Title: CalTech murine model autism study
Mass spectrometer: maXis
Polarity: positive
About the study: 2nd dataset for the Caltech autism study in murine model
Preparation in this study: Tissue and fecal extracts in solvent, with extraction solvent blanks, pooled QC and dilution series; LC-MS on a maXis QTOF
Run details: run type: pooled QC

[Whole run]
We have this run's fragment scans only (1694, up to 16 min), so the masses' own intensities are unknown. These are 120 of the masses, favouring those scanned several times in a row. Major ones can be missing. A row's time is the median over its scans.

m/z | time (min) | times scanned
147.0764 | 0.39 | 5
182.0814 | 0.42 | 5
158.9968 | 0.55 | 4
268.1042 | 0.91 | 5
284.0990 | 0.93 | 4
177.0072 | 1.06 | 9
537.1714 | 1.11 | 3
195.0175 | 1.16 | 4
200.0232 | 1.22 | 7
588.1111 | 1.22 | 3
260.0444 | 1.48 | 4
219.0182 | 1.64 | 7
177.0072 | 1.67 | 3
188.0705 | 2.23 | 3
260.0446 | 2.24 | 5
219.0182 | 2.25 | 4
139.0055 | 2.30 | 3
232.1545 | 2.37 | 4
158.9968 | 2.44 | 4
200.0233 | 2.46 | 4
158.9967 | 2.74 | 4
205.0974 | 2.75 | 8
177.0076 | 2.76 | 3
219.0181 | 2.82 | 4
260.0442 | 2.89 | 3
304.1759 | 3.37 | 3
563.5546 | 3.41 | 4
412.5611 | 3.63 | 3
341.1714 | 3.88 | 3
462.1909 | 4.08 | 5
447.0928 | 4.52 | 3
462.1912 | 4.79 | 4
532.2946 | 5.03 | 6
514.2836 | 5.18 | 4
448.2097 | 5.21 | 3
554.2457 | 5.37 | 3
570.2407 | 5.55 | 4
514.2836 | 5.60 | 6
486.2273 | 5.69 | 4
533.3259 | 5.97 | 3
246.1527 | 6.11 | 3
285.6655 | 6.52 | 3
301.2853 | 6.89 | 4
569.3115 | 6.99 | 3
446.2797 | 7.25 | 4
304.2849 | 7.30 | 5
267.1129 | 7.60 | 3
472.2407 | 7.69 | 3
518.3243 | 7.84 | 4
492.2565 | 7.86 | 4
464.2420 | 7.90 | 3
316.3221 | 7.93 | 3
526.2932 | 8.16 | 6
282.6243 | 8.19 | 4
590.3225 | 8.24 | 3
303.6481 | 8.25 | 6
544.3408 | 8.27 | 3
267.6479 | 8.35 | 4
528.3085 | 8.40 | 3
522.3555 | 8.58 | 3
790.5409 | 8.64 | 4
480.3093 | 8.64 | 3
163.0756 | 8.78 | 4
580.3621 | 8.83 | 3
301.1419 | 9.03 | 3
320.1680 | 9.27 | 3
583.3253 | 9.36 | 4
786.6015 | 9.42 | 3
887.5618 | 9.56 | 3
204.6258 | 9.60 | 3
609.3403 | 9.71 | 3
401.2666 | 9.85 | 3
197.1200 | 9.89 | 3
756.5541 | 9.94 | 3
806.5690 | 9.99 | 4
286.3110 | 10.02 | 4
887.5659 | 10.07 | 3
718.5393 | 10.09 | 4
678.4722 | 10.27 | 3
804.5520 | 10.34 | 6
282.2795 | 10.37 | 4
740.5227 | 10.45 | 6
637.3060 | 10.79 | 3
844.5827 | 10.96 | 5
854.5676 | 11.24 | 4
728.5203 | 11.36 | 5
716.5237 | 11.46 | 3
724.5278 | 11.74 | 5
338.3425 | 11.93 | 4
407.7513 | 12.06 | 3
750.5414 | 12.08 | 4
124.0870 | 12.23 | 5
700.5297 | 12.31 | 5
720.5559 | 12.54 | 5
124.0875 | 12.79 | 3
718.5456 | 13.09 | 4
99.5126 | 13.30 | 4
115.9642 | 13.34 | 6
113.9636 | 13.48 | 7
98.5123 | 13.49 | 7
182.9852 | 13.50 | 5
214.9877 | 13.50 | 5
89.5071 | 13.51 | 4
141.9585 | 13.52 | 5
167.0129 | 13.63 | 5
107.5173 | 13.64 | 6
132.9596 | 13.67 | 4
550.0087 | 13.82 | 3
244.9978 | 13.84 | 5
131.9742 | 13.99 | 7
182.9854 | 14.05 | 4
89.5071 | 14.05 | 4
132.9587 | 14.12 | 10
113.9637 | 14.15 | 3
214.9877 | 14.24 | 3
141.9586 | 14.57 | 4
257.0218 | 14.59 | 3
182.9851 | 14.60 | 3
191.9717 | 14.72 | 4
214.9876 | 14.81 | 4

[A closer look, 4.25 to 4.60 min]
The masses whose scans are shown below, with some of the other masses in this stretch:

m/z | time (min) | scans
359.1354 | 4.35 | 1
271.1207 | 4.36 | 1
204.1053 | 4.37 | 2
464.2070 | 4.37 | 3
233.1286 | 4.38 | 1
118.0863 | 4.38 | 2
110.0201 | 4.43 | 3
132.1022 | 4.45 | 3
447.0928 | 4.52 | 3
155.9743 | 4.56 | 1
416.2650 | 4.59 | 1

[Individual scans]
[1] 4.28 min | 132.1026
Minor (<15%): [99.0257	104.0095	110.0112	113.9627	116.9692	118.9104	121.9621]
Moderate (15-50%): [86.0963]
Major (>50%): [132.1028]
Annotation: Tentative composition C6H14NO2+.

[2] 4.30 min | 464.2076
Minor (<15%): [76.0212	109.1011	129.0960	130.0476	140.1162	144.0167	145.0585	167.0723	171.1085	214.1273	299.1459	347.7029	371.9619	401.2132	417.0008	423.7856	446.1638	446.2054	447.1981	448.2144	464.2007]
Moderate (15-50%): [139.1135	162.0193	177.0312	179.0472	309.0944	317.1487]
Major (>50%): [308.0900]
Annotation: [M+H]+ of C19H33N3O8S; a weak lead is 4-hydroxynonenal glutathione, CCCCCC(O)C(CC=O)SCC(NC(=O)CCC(N)C(=O)O)C(=O)NCC(=O)O or something close to it. A better scan would help confirm this.
Chance of each structure for C19H33N3O8S [M+H]+:
- 4-hydroxynonenal glutathione, CCCCCC(O)C(CC=O)SCC(NC(=O)CCC(N)C(=O)O)C(=O)NCC(=O)O, p=0.20
- GSHNA, CCCCCC1OC(O)CC1SCC(NC(=O)CCC(N)C(=O)O)C(=O)NCC(=O)O, p=0.17
- something else, p=0.63
Peak formulas, by exact mass:
- 76.0212 C2H6NS+
- 109.1011 C8H13+
- 299.1459 C10H23N2O8+
- 308.0900 C10H18N3O6S+
- 317.1487 C17H21N2O4+
- 464.2007 precursor

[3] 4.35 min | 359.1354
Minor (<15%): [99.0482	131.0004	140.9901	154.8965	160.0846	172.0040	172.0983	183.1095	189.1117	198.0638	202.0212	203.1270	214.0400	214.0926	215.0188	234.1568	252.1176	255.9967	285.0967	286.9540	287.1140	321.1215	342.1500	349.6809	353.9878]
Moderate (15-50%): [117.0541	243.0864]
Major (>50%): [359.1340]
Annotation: Tentative composition C17H19N4O5+.

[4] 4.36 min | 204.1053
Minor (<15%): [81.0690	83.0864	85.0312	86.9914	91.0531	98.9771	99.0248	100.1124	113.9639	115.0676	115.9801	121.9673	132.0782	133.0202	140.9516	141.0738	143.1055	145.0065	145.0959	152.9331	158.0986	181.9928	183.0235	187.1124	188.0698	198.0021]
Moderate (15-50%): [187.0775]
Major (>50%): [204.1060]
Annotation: Composition C9H18NO2S+; not identified further. A better scan would help confirm this.

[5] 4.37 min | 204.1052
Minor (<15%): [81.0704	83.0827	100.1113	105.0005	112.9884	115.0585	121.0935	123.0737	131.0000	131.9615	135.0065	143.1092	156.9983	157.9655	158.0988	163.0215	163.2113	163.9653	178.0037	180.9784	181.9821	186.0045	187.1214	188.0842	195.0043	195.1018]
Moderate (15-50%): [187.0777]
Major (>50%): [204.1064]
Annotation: Tentative composition C9H18NO2S+.

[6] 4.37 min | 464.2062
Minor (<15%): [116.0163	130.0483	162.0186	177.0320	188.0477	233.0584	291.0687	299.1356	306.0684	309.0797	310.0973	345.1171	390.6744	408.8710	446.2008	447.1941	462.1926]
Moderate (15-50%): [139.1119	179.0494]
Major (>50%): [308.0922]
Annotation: [M+H]+ of C19H33N3O8S; probably 4-hydroxynonenal glutathione, CCCCCC(O)C(CC=O)SCC(NC(=O)CCC(N)C(=O)O)C(=O)NCC(=O)O or a near isomer. Likely class: Carboxylic acids and derivatives.
Peak formulas, by exact mass:
- 116.0163 C4H6NOS+
- 139.1119 C9H15O+
- 188.0477 C6H10N3O2S+

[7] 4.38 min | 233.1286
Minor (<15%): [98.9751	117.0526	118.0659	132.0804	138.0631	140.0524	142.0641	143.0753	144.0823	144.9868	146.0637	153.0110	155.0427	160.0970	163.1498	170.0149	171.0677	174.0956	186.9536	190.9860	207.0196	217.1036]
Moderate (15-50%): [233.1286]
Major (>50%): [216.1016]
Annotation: [M+H]+ of C13H16N2O2; a weak lead is Tryptophan ethyl ester, CCOC(=O)C(N)Cc1c[nH]c2ccccc12 or something close to it.
Chance of each structure for C13H16N2O2 [M+H]+:
- Tryptophan ethyl ester, CCOC(=O)C(N)Cc1c[nH]c2ccccc12, p=0.21
- something else, p=0.79
Peak formulas, by exact mass:
- 118.0659 C8H8N+
- 132.0804 C9H10N+
- 142.0641 C10H8N+ (loss of C3H9NO2)
- 216.1016 C13H14NO2+ (loss of NH3)
- 233.1286 precursor

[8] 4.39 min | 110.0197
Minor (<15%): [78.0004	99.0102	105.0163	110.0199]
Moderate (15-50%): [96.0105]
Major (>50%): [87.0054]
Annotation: Reads as inorganic or metal-containing ion. A better scan would help confirm this.

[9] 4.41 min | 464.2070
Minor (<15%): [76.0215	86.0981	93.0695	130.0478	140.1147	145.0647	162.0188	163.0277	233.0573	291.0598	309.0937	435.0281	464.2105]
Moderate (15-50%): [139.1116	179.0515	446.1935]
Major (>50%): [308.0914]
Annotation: [M+H]+ of C19H33N3O8S; probably 4-hydroxynonenal glutathione, CCCCCC(O)C(CC=O)SCC(NC(=O)CCC(N)C(=O)O)C(=O)NCC(=O)O or a near isomer. Likely class: Carboxylic acids and derivatives.
Peak formulas, by exact mass:
- 76.0215 C2H6NS+
- 93.0695 C7H9+
- 139.1116 C9H15O+
- 145.0647 C10H9O+
- 179.0515 C10H11OS+
- 308.0914 C10H18N3O6S+
- 446.1935 C19H32N3O7S+ (loss of H2O)
- 464.2105 precursor

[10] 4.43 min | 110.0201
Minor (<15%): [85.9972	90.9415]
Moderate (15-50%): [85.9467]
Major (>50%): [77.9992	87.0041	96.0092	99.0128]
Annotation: Reads as inorganic or metal-containing ion. A better scan would help confirm this.

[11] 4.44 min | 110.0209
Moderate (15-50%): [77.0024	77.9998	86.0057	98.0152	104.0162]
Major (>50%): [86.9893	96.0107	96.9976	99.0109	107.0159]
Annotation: Reads as inorganic or metal-containing ion. A better scan would help confirm this.

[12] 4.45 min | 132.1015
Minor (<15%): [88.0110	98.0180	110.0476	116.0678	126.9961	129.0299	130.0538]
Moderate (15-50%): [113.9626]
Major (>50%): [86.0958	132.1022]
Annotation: Ion C6H14NO2+, likely [M+H]+ of C6H13NO2; structure open.

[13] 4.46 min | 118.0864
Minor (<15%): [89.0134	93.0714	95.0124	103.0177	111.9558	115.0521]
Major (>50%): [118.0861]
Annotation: Tentative composition C5H12NO2+.

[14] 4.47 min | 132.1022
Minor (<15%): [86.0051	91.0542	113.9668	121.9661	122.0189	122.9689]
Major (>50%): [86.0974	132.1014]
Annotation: Composition C6H14NO2+; not identified further. A better scan would help confirm this.

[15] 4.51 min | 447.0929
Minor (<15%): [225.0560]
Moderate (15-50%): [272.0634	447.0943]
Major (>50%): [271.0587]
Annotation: Composition C21H19O11+; not identified further. A better scan would help confirm this.
Chance of each structure for C21H18O11 [M+H]+:
- O=C(O)C1OC(Oc2ccc(-c3coc4cc(O)cc(O)c4c3=O)cc2)C(O)C(O)C1O, p=0.08
- O=C(O)C1OC(Oc2cc(O)c3c(=O)c(-c4ccc(O)cc4)coc3c2)C(O)C(O)C1O, p=0.03
- something else, p=0.89
Peak formulas, by exact mass:
- 271.0587 C15H11O5+
- 447.0943 precursor

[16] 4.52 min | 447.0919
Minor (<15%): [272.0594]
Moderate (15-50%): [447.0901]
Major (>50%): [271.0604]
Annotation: Composition C21H19O11+; not identified further. A better scan would help confirm this.
Chance of each structure for C21H18O11 [M+H]+:
- O=C(O)C1OC(Oc2ccc(-c3coc4cc(O)cc(O)c4c3=O)cc2)C(O)C(O)C1O, p=0.09
- O=C(O)C1OC(Oc2cc(O)c3c(=O)c(-c4ccc(O)cc4)coc3c2)C(O)C(O)C1O, p=0.03
- something else, p=0.88
Peak formulas, by exact mass:
- 271.0604 C15H11O5+
- 447.0901 precursor

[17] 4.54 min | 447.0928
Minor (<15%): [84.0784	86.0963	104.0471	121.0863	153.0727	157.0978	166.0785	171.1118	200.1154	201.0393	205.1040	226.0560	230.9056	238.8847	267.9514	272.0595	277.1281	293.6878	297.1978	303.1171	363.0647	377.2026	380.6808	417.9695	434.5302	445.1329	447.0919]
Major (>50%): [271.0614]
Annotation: Composition C21H19O11+; not identified further. A better scan would help confirm this.
Peak formulas, by exact mass:
- 201.0393 C8H9O6+
- 271.0614 C15H11O5+
- 447.0919 precursor

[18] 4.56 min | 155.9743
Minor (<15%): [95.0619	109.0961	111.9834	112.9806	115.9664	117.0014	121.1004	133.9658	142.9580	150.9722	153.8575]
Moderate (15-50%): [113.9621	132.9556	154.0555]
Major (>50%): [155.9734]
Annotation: Reads as inorganic or metal-containing ion.

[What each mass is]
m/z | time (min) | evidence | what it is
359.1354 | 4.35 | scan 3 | tentatively C17H19N4O5+
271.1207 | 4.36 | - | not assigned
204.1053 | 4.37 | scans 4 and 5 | probably C9H18NO2S+
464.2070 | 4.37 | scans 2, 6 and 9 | likely 4-hydroxynonenal glutathione or an isomer, C19H33N3O8S [M+H]+
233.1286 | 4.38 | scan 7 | tentatively Tryptophan ethyl ester or an isomer, C13H16N2O2 [M+H]+
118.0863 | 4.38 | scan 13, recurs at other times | tentatively C5H12NO2+ (perhaps background, or a peak's tail)
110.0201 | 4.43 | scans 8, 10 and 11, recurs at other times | probably an inorganic or metal-containing ion (perhaps background, or a peak's tail)
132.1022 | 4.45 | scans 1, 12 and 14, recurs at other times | probably C6H13NO2 [M+H]+ (perhaps background, or a peak's tail)
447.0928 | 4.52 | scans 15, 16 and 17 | probably C21H19O11+
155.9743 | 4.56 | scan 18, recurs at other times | probably an inorganic or metal-containing ion (perhaps background, or a peak's tail)
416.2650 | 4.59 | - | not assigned